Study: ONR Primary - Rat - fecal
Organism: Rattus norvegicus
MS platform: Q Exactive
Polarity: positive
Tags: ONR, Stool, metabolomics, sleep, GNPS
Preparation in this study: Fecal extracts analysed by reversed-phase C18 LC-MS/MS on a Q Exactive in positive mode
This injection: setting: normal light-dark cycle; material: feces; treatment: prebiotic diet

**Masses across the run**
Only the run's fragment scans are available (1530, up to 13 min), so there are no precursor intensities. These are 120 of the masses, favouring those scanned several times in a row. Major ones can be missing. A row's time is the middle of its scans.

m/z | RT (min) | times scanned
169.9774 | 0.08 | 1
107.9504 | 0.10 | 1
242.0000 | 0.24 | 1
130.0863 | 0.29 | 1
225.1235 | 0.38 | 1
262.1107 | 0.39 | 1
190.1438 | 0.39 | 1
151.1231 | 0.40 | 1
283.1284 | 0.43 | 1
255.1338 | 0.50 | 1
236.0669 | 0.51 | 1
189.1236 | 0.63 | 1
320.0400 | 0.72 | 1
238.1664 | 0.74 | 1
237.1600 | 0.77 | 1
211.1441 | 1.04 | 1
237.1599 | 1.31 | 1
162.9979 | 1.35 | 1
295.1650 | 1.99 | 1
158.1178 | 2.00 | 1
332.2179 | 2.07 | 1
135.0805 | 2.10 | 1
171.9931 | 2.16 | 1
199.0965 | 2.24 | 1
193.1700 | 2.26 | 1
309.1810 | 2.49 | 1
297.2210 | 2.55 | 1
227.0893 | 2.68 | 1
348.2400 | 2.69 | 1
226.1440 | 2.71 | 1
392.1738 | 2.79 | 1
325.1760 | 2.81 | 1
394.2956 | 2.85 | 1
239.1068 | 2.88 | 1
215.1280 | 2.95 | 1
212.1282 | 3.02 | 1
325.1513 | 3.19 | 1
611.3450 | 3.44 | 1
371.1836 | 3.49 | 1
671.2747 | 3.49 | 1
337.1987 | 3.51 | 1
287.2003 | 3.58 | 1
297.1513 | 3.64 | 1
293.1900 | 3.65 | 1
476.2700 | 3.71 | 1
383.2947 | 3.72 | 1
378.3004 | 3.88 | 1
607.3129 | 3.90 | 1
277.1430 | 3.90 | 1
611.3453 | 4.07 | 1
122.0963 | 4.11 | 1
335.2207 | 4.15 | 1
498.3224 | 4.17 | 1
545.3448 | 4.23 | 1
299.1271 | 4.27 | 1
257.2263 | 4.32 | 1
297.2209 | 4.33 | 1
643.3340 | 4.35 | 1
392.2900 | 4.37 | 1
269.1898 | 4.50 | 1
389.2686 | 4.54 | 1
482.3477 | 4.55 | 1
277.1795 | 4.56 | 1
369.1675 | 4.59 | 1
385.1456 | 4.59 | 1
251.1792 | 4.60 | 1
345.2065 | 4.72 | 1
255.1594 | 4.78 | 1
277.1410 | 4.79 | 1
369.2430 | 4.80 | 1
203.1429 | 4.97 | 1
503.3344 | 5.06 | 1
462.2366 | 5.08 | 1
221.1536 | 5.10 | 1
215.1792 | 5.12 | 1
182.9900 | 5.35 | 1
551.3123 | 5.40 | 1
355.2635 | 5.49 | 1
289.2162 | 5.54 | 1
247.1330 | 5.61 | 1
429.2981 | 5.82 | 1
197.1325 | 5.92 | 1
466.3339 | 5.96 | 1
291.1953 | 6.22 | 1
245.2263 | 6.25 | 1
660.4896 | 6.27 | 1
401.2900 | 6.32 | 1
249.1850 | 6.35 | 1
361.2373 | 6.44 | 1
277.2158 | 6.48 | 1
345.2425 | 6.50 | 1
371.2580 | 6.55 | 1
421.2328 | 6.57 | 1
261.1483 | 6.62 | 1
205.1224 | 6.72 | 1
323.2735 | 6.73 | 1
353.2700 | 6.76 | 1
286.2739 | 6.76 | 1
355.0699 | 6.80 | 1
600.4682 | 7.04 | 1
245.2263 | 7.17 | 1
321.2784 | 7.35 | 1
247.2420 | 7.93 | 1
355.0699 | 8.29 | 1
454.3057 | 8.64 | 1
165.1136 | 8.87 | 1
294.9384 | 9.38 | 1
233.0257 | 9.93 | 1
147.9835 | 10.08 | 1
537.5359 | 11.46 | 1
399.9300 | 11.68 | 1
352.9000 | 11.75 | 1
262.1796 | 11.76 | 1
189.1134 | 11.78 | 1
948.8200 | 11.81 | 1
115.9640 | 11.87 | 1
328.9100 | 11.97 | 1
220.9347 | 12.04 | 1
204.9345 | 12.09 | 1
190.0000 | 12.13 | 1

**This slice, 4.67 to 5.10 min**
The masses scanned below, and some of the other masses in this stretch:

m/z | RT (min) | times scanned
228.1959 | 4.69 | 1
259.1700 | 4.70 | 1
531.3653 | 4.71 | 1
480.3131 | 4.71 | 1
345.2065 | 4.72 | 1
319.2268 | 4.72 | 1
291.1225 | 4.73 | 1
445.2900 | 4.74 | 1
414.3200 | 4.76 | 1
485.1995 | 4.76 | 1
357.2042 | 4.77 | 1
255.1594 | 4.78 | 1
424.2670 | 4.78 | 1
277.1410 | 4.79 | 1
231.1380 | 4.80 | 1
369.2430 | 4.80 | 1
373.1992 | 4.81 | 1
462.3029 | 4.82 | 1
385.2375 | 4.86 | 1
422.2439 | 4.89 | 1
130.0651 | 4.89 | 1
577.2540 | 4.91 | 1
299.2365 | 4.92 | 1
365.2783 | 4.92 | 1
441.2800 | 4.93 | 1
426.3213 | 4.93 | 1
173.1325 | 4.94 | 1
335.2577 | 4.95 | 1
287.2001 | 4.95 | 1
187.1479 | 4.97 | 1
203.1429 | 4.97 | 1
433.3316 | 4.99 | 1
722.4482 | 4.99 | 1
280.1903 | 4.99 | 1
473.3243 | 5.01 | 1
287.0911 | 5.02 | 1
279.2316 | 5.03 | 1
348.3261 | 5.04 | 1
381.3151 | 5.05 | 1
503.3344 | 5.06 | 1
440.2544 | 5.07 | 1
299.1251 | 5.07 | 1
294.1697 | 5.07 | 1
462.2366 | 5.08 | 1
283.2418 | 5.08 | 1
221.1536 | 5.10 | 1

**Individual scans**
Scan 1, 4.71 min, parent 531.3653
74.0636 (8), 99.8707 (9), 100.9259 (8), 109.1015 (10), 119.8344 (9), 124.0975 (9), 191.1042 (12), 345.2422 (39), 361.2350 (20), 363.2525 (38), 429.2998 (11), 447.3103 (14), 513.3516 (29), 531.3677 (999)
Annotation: Composition C30H52NaO6+; not identified further.
Peak formulas, by exact mass:
  109.1015 = C8H13+
  191.1042 = C10H16NaO2+
  345.2422 = C22H33O3+
  361.2350 = C20H34NaO4+
  531.3677 = C30H52NaO6+ (precursor)

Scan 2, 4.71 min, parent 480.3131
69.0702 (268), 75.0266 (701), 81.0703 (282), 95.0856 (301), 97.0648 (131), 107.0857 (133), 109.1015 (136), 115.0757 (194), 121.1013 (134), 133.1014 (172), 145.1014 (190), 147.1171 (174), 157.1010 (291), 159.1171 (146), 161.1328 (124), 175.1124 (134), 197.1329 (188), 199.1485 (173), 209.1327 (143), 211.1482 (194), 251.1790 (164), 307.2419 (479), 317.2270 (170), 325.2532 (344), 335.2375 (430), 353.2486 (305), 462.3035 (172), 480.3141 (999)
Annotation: C27H46NO4S+; most likely C27H45NO4S as [M+H]+. No structure assigned. Class: Steroids and steroid derivatives.
Ranked candidates for C27H45NO4S [M+H]+:
  0.11 CSCCNC(=O)C=CC(C)C1CCC2C3C(O)C(O)C4CC(O)CCC4(C)C3CCC12C (in silico)
  0.04 CSCCNC(=O)CC=C(C)C1CCC2C3C(O)CC4CC(O)CCC4(C)C3CC(O)C12C (in silico)
  0.85 not listed
Peak formulas, by exact mass:
  69.0702 = C5H9+
  75.0266 = C3H7S+
  81.0703 = C6H9+
  95.0856 = C7H11+
  97.0648 = C6H9O+
  107.0857 = C8H11+
  109.1015 = C8H13+
  115.0757 = C6H11O2+
  121.1013 = C9H13+
  133.1014 = C10H13+
  145.1014 = C11H13+
  147.1171 = C11H15+
  157.1010 = C12H13+
  159.1171 = C12H15+
  161.1328 = C12H17+
  175.1124 = C12H15O+
  197.1329 = C15H17+
  199.1485 = C15H19+
  209.1327 = C16H17+
  211.1482 = C16H19+
  251.1790 = C19H23+
  317.2270 = C24H29+
  325.2532 = C23H33O+
  335.2375 = C24H31O+
  353.2486 = C24H33O2+
  462.3035 = C27H44NO3S+ (H2O lost)
  480.3141 = C27H46NO4S+ (precursor)

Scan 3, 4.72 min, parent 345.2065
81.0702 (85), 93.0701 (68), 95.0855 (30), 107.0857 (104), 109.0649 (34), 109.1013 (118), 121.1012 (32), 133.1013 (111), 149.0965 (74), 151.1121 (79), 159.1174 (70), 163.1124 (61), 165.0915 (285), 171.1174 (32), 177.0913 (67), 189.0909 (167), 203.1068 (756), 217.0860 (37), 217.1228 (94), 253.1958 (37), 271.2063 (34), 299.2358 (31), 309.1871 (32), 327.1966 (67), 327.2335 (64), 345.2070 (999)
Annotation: C21H29O4+; most likely C21H28O4 as [M+H]+. No structure assigned.
Ranked candidates for C21H28O4 [M+H]+:
  0.15 CC(=CCCC1(C)C=Cc2c(C)c(O)c(C)c(C)c2O1)CCC(=O)O (in silico)
  0.85 not listed
Peak formulas, by exact mass:
  81.0702 = C6H9+
  93.0701 = C7H9+
  95.0855 = C7H11+
  107.0857 = C8H11+
  109.0649 = C7H9O+
  109.1013 = C8H13+
  121.1012 = C9H13+
  133.1013 = C10H13+
  149.0965 = C10H13O+
  151.1121 = C10H15O+
  159.1174 = C12H15+
  163.1124 = C11H15O+
  165.0915 = C10H13O2+
  171.1174 = C13H15+
  177.0913 = C11H13O2+
  189.0909 = C12H13O2+
  203.1068 = C13H15O2+
  217.0860 = C13H13O3+
  217.1228 = C14H17O2+
  253.1958 = C19H25+ (C2H4O4 lost)
  271.2063 = C19H27O+ (C2H2O3 lost)
  327.1966 = C21H27O3+ (H2O lost)
  345.2070 = C21H29O4+ (precursor)

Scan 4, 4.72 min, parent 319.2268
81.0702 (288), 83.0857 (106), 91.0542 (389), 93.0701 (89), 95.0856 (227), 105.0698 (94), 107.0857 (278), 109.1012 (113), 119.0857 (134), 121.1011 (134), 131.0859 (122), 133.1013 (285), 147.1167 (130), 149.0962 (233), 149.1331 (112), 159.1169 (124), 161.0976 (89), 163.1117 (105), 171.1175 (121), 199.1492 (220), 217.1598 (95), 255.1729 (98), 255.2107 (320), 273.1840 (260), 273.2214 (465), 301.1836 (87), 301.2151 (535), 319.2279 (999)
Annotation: C20H31O3+; most likely C20H30O3 as [M+H]+. No structure assigned.
Ranked candidates:
  0.04 Steviol, C=C1CC23CCC4C(C)(C(=O)O)CCCC4(C)C2CCC1(O)C3 as [M+H]+
  0.04 Isosteviol, CC12CCC3C(CCC4C(C)(C(=O)O)CCCC34C)(CC1=O)C2 as [M+H]+
  0.04 C=C1CCC2C(C)(C(=O)O)CCCC2(C)C1CCC(=CCO)CO as [M+H-H2O]+
  0.03 Pterokaurene L3, C=C1CC23CCC4C(C)(C(=O)O)CCCC4(C)C2(O)CCC1C3 as [M+H]+
  0.85 not listed
Peak formulas, by exact mass:
  81.0702 = C6H9+
  83.0857 = C6H11+
  91.0542 = C7H7+
  93.0701 = C7H9+
  95.0856 = C7H11+
  105.0698 = C8H9+
  107.0857 = C8H11+
  109.1012 = C8H13+
  119.0857 = C9H11+
  121.1011 = C9H13+
  131.0859 = C10H11+
  133.1013 = C10H13+
  147.1167 = C11H15+
  149.0962 = C10H13O+
  149.1331 = C11H17+
  159.1169 = C12H15+
  163.1117 = C11H15O+
  171.1175 = C13H15+
  199.1492 = C15H19+
  217.1598 = C15H21O+
  255.2107 = C19H27+ (CH2O2 + H2O lost)
  273.2214 = C19H29O+ (CH2O2 lost)
  319.2279 = C20H31O3+ (precursor)

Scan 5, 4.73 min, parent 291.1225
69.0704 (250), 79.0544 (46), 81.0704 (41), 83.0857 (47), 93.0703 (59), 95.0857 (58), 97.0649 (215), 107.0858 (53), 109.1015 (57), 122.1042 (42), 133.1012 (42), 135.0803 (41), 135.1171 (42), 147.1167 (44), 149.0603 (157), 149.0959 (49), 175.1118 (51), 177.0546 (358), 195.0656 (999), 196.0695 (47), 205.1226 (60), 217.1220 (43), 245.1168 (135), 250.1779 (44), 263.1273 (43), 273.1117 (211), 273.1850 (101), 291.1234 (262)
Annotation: C16H19O5+; most likely C16H18O5 as [M+H]+. No structure assigned.
Peak formulas, by exact mass:
  69.0704 = C5H9+
  79.0544 = C6H7+
  81.0704 = C6H9+
  83.0857 = C6H11+
  93.0703 = C7H9+
  95.0857 = C7H11+
  97.0649 = C6H9O+
  107.0858 = C8H11+
  109.1015 = C8H13+
  133.1012 = C10H13+
  135.0803 = C9H11O+
  135.1171 = C10H15+
  147.1167 = C11H15+
  149.0603 = C9H9O2+
  149.0959 = C10H13O+
  175.1118 = C12H15O+
  177.0546 = C10H9O3+
  195.0656 = C10H11O4+ (C6H8O lost)
  205.1226 = C13H17O2+ (C3H2O3 lost)
  217.1220 = C14H17O2+ (C2H2O3 lost)
  245.1168 = C15H17O3+ (CH2O2 lost)
  263.1273 = C15H19O4+ (CO lost)
  273.1117 = C16H17O4+ (H2O lost)
  291.1234 = C16H19O5+ (precursor)

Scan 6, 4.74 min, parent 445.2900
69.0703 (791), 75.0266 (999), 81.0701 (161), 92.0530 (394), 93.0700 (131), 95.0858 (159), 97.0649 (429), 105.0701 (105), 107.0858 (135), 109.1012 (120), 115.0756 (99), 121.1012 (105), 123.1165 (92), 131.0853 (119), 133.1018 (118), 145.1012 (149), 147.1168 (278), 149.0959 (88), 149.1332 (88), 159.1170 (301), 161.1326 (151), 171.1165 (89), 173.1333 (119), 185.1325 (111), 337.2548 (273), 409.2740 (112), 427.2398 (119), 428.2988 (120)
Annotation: Small ions: 173.1333 C13H17+, 171.1165 C13H15+, 161.1326 C12H17+, 159.1170 C12H15+, 149.1332 C11H17+, 147.1168 C11H15+, 145.1012 C11H13+, 133.1018 C10H13+, 131.0853 C10H11+, 123.1165 C9H15+, 121.1012 C9H13+, 115.0756 C6H11O2+, 109.1012 C8H13+, 107.0858 C8H11+, 105.0701 C8H9+, 97.0649 C6H9O+, 95.0858 C7H11+, 93.0700 C7H9+, 81.0701 C6H9+, 69.0703 C5H9+. No confident formula. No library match.

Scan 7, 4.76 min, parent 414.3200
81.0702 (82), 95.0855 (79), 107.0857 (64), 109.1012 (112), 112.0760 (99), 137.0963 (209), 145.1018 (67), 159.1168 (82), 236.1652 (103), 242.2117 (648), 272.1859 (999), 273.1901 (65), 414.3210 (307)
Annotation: Best ion formula, uncertain: C23H44NO5+. A better scan would help confirm this.
Ranked candidates for C23H43NO5 [M+H]+:
  0.06 18-[[(1S)-1-carboxybutyl]amino]-18-oxooctadecanoic acid, CCCC(NC(=O)CCCCCCCCCCCCCCCCC(=O)O)C(=O)O
  0.05 CC(C)C(NC(=O)CCCCCCCCCCCCCCCCC(=O)O)C(=O)O (in silico)
  0.89 not listed
Peak formulas, by exact mass:
  81.0702 = C6H9+
  95.0855 = C7H11+
  107.0857 = C8H11+
  109.1012 = C8H13+
  112.0760 = C6H10NO+
  137.0963 = C9H13O+
  145.1018 = C11H13+
  159.1168 = C12H15+
  242.2117 = C14H28NO2+
  272.1859 = C14H26NO4+
  414.3210 = C23H44NO5+ (precursor)

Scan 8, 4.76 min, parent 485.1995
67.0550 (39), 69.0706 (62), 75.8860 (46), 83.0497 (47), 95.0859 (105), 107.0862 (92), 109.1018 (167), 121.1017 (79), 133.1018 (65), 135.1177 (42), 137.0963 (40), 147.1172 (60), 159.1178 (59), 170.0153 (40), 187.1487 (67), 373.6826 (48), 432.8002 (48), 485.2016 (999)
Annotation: Best ion formula, uncertain: C21H34NaO11+. This ion alone may not settle the call.
Peak formulas, by exact mass:
  67.0550 = C5H7+
  69.0706 = C5H9+
  83.0497 = C5H7O+
  95.0859 = C7H11+
  107.0862 = C8H11+
  109.1018 = C8H13+
  121.1017 = C9H13+
  133.1018 = C10H13+
  135.1177 = C10H15+
  137.0963 = C9H13O+
  147.1172 = C11H15+
  159.1178 = C12H15+
  187.1487 = C14H19+
  485.2016 = C21H34NaO11+ (precursor)

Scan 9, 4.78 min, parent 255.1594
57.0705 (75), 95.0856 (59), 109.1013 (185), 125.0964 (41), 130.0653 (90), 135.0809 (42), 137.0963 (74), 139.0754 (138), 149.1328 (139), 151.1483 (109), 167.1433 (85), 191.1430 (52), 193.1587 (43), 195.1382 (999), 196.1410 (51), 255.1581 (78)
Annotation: Composition C14H23O4+; not identified further.
Peak formulas, by exact mass:
  57.0705 = C4H9+
  95.0856 = C7H11+
  109.1013 = C8H13+
  125.0964 = C8H13O+
  135.0809 = C9H11O+
  137.0963 = C9H13O+
  139.0754 = C8H11O2+
  149.1328 = C11H17+
  151.1483 = C11H19+
  167.1433 = C11H19O+ (C3H4O3 lost)
  191.1430 = C13H19O+ (CH2O2 + H2O lost)
  193.1587 = C13H21O+ (CH2O3 lost)
  195.1382 = C12H19O2+ (C2H4O2 lost)
  255.1581 = C14H23O4+ (precursor)

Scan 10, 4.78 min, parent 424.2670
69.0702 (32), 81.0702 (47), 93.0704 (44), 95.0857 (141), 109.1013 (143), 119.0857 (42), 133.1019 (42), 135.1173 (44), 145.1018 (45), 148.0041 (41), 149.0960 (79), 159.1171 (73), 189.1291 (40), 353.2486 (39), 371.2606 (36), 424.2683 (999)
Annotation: Small ions: 159.1171 C12H15+, 149.0960 C10H13O+, 145.1018 C11H13+, 135.1173 C10H15+, 133.1019 C10H13+, 119.0857 C9H11+, 109.1013 C8H13+, 95.0857 C7H11+, 93.0704 C7H9+, 81.0702 C6H9+, 69.0702 C5H9+. Tentative formulas, best first: C27H38NOS+ 0.44. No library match.

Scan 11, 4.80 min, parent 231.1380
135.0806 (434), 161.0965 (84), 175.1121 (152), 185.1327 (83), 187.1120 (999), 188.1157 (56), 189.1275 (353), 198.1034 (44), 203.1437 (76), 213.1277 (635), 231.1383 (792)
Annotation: Composition C15H19O2+; not identified further.
Peak formulas, by exact mass:
  135.0806 = C9H11O+ (C6H8O lost)
  161.0965 = C11H13O+ (C4H6O lost)
  175.1121 = C12H15O+ (C3H4O lost)
  185.1327 = C14H17+ (CH2O2 lost)
  187.1120 = C13H15O+ (C2H4O lost)
  189.1275 = C13H17O+ (C2H2O lost)
  203.1437 = C14H19O+ (CO lost)
  213.1277 = C15H17O+ (H2O lost)
  231.1383 = C15H19O2+ (precursor)

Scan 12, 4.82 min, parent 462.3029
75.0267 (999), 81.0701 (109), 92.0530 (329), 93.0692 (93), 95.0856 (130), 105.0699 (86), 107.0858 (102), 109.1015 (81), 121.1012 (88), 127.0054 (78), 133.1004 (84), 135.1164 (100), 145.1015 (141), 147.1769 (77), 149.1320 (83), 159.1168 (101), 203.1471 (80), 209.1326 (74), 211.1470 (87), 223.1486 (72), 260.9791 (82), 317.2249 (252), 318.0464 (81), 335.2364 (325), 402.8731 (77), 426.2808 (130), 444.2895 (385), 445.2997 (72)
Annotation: Best ion formula, uncertain: C27H44NO3S+.
Ranked candidates for C27H43NO3S [M+H]+:
  0.18 CSCCNC(=O)CCC(C)C1CCC2C3C(=O)CC4CC(=O)CCC4(C)C3CCC12C (in silico)
  0.82 not listed
Peak formulas, by exact mass:
  75.0267 = C3H7S+
  81.0701 = C6H9+
  92.0530 = C3H10NS+
  93.0692 = C7H9+
  95.0856 = C7H11+
  105.0699 = C8H9+
  107.0858 = C8H11+
  109.1015 = C8H13+
  121.1012 = C9H13+
  133.1004 = C10H13+
  135.1164 = C10H15+
  145.1015 = C11H13+
  149.1320 = C11H17+
  159.1168 = C12H15+
  203.1471 = C11H23OS+
  209.1326 = C16H17+
  223.1486 = C17H19+
  335.2364 = C24H31O+

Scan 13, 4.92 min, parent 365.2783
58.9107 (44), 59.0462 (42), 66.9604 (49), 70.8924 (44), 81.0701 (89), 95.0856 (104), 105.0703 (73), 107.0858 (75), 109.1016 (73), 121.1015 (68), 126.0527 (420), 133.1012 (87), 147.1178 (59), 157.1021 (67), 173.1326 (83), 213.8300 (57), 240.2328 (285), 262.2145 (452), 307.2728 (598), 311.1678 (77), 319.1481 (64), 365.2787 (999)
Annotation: [M+Na]+ of C19H38N2O3; probably Lauramidopropyl betaine, CCCCCCCCCCCC(=O)NCCC[N+](C)(C)CC(=O)[O-] or a near isomer. Class: Carboxylic acids and derivatives.
Peak formulas, by exact mass:
  81.0701 = C6H9+
  95.0856 = C7H11+
  105.0703 = C8H9+
  107.0858 = C8H11+
  109.1016 = C8H13+
  121.1015 = C9H13+
  126.0527 = C4H9NNaO2+
  133.1012 = C10H13+
  147.1178 = C11H15+
  157.1021 = C12H13+
  173.1326 = C13H17+
  240.2328 = C15H30NO+
  262.2145 = C15H29NNaO+
  307.2728 = C17H36N2NaO+ (C2H2O2 lost)
  365.2787 = C19H38N2NaO3+ (precursor)

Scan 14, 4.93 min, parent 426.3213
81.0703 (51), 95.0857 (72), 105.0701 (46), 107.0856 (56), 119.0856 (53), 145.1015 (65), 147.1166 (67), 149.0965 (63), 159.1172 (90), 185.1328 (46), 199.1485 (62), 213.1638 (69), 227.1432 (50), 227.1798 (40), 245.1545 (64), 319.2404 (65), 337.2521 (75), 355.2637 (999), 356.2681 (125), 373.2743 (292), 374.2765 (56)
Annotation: Likely Muricholic acid, CC(CCC(=O)O)C1CCC2C3C(O)C(O)C4CC(O)CCC4(C)C3CCC12C (C24H40O5, [M+NH4]+). Class: Steroids and steroid derivatives.
Ranked candidates for C24H40O5 [M+NH4]+:
  0.71 Muricholic acid, CC(CCC(=O)O)C1CCC2C3C(O)C(O)C4CC(O)CCC4(C)C3CCC12C
  0.05 CC(CCC(=O)O)C1CCC2C3C(O)CC4CC(O)CCC4(C)C3C(O)CC12C
  0.24 not listed
Peak formulas, by exact mass:
  81.0703 = C6H9+
  95.0857 = C7H11+
  105.0701 = C8H9+
  107.0856 = C8H11+
  119.0856 = C9H11+
  145.1015 = C11H13+
  147.1166 = C11H15+
  149.0965 = C10H13O+
  159.1172 = C12H15+
  185.1328 = C14H17+
  199.1485 = C15H19+
  213.1638 = C16H21+
  227.1432 = C16H19O+
  227.1798 = C17H23+
  337.2521 = C24H33O+
  355.2637 = C24H35O2+
  373.2743 = C24H37O3+ (2 H2O + NH3 lost)

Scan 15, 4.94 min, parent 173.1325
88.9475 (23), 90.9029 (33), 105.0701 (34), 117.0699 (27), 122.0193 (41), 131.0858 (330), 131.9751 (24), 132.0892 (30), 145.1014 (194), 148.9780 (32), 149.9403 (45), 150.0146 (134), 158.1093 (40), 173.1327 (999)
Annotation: Composition C13H17+; not identified further. A better scan would help confirm this.
Ranked candidates:
  0.16 1,4,4-trimethyl-2,3-dihydronaphthalen-1-ol, CC1(C)CCC(C)(O)c2ccccc21 as [M+H-H2O]+
  0.05 1,1,6-Trimethyl-1,2-dihydronaphthalene, Cc1ccc2c(c1)C=CCC2(C)C as [M+H]+
  0.04 2-(5,6,7,8-tetrahydronaphthalen-2-yl)propan-2-ol, CC(C)(O)c1ccc2c(c1)CCCC2 as [M+H-H2O]+
  0.75 not listed
Peak formulas, by exact mass:
  105.0701 = C8H9+ (C5H8 lost)
  117.0699 = C9H9+ (C4H8 lost)
  131.0858 = C10H11+ (C3H6 lost)
  145.1014 = C11H13+ (C2H4 lost)
  158.1093 = C12H14+•
  173.1327 = C13H17+ (precursor)

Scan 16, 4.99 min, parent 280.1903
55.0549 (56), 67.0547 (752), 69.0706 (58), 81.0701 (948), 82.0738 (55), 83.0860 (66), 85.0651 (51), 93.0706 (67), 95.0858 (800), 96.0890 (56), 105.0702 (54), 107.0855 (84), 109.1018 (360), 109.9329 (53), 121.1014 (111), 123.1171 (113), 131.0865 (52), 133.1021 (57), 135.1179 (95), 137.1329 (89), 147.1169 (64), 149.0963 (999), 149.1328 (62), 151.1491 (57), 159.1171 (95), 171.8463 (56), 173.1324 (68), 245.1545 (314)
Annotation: C16H26NO3+; most likely C16H22O3 as [M+NH4]+. No structure assigned.
Peak formulas, by exact mass:
  55.0549 = C4H7+
  67.0547 = C5H7+
  69.0706 = C5H9+
  81.0701 = C6H9+
  83.0860 = C6H11+
  85.0651 = C5H9O+
  93.0706 = C7H9+
  95.0858 = C7H11+
  105.0702 = C8H9+
  107.0855 = C8H11+
  109.1018 = C8H13+
  121.1014 = C9H13+
  123.1171 = C9H15+
  131.0865 = C10H11+
  133.1021 = C10H13+
  135.1179 = C10H15+
  137.1329 = C10H17+
  147.1169 = C11H15+
  149.0963 = C10H13O+
  149.1328 = C11H17+
  151.1491 = C11H19+
  159.1171 = C12H15+
  173.1324 = C13H17+
  245.1545 = C16H21O2+ (H2O + NH3 lost)

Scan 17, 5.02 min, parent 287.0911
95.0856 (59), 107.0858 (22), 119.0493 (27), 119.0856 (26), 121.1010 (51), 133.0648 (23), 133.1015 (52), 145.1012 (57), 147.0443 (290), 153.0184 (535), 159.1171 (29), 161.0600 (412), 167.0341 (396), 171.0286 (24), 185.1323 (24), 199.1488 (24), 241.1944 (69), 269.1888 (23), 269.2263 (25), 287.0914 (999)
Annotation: Tentatively Sakuranetin, COc1cc(O)c2c(c1)OC(c1ccc(O)cc1)CC2=O or a related isomer (C16H14O5, [M+H]+). A better scan would help confirm this.
Ranked candidates for C16H14O5 [M+H]+:
  0.37 Sakuranetin, COc1cc(O)c2c(c1)OC(c1ccc(O)cc1)CC2=O
  0.09 Helichrysetin, COc1cc(O)cc(O)c1C(=O)C=Cc1ccc(O)cc1
  0.07 COc1cc(O)cc2c1OC(c1ccc(O)cc1)CC2=O
  0.06 COc1cc(O)cc2c1C(=O)CC(c1ccc(O)cc1)O2
  0.04 Poriol, Cc1c(O)cc2c(c1O)C(=O)CC(c1ccc(O)cc1)O2
  0.37 not listed
Peak formulas, by exact mass:
  107.0858 = C8H11+
  119.0493 = C8H7O+
  119.0856 = C9H11+
  133.0648 = C9H9O+
  147.0443 = C9H7O2+
  153.0184 = C7H5O4+
  161.0600 = C10H9O2+
  167.0341 = C8H7O4+
  171.0286 = C7H7O5+
  287.0914 = C16H15O5+ (precursor)

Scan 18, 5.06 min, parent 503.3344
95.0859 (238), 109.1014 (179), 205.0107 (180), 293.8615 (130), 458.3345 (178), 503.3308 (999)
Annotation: Best ion formula, uncertain: C28H48NaO6+.
Peak formulas, by exact mass:
  95.0859 = C7H11+
  109.1014 = C8H13+
  205.0107 = C8H6NaO5+
  503.3308 = C28H48NaO6+ (precursor)

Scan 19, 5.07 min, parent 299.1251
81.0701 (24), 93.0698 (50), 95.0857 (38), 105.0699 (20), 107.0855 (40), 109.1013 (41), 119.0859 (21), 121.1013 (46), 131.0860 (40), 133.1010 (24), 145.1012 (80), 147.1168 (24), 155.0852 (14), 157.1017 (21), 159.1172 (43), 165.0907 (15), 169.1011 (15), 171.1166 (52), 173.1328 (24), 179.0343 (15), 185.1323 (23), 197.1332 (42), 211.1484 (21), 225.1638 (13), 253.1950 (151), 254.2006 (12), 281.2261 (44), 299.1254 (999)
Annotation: Composition C16H20NaO4+; not identified further. This ion alone may not settle the call.
Peak formulas, by exact mass:
  81.0701 = C6H9+
  93.0698 = C7H9+
  95.0857 = C7H11+
  105.0699 = C8H9+
  107.0855 = C8H11+
  109.1013 = C8H13+
  119.0859 = C9H11+
  121.1013 = C9H13+
  131.0860 = C10H11+
  133.1010 = C10H13+
  145.1012 = C11H13+
  147.1168 = C11H15+
  155.0852 = C12H11+
  157.1017 = C12H13+
  159.1172 = C12H15+
  165.0907 = C10H13O2+
  169.1011 = C13H13+
  171.1166 = C13H15+
  173.1328 = C13H17+
  179.0343 = C9H7O4+
  185.1323 = C14H17+
  197.1332 = C15H17+
  299.1254 = C16H20NaO4+ (precursor)

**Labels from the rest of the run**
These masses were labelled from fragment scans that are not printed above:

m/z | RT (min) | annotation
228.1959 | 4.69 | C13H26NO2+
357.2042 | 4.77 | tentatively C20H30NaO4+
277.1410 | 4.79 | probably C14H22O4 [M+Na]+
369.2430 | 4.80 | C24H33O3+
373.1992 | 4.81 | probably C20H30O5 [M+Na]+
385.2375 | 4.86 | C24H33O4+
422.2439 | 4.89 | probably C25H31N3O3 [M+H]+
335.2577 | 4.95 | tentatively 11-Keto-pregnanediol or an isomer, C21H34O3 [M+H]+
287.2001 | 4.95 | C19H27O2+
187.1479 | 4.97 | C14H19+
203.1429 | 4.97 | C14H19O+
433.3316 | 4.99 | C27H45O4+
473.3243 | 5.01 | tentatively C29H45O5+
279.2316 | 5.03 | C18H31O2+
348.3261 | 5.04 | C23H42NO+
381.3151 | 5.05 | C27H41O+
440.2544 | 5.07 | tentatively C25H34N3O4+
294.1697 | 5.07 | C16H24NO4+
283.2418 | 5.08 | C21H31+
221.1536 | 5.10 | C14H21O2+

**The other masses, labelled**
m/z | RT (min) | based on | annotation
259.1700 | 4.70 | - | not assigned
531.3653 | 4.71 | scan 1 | C30H52NaO6+
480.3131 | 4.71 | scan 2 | probably C27H45NO4S [M+H]+
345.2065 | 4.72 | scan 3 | probably C21H28O4 [M+H]+
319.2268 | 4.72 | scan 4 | probably C20H30O3 [M+H]+
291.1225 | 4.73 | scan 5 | probably C16H18O5 [M+H]+
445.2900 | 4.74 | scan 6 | not assigned
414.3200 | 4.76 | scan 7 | tentatively C23H44NO5+
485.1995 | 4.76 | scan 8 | tentatively C21H34NaO11+
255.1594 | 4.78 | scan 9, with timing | probably [M+H]+ of the molecule that gives 277.1410 (C14H22O4)
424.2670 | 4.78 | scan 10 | not assigned
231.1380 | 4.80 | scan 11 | C15H19O2+
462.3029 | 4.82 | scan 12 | tentatively C27H44NO3S+
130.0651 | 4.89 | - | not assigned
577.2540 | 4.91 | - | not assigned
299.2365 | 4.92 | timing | probably [M+H-2H2O]+ of the molecule that gives 335.2577 (tentatively 11-Keto-pregnanediol or an isomer)
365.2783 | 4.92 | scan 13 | likely Lauramidopropyl betaine or an isomer, C19H38N2O3 [M+Na]+, usually a lab contaminant
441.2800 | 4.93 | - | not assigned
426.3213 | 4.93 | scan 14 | likely Muricholic acid, C24H40O5 [M+NH4]+
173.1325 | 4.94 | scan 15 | probably C13H17+
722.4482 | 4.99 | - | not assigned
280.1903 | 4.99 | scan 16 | probably C16H22O3 [M+NH4]+
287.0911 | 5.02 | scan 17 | tentatively Sakuranetin or an isomer, C16H14O5 [M+H]+
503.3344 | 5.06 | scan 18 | tentatively C28H48NaO6+
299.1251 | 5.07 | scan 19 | probably C16H20NaO4+
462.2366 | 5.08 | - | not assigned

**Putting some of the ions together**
- At 4.79 min, 2 masses probably come from one molecule, C14H22O4: 277.1410 [M+Na]+ and 255.1594 [M+H]+.
- At 4.95 min, 2 masses probably come from one molecule, tentatively 11-Keto-pregnanediol or an isomer (C21H34O3): 335.2577 [M+H]+ and 299.2365 [M+H-2H2O]+.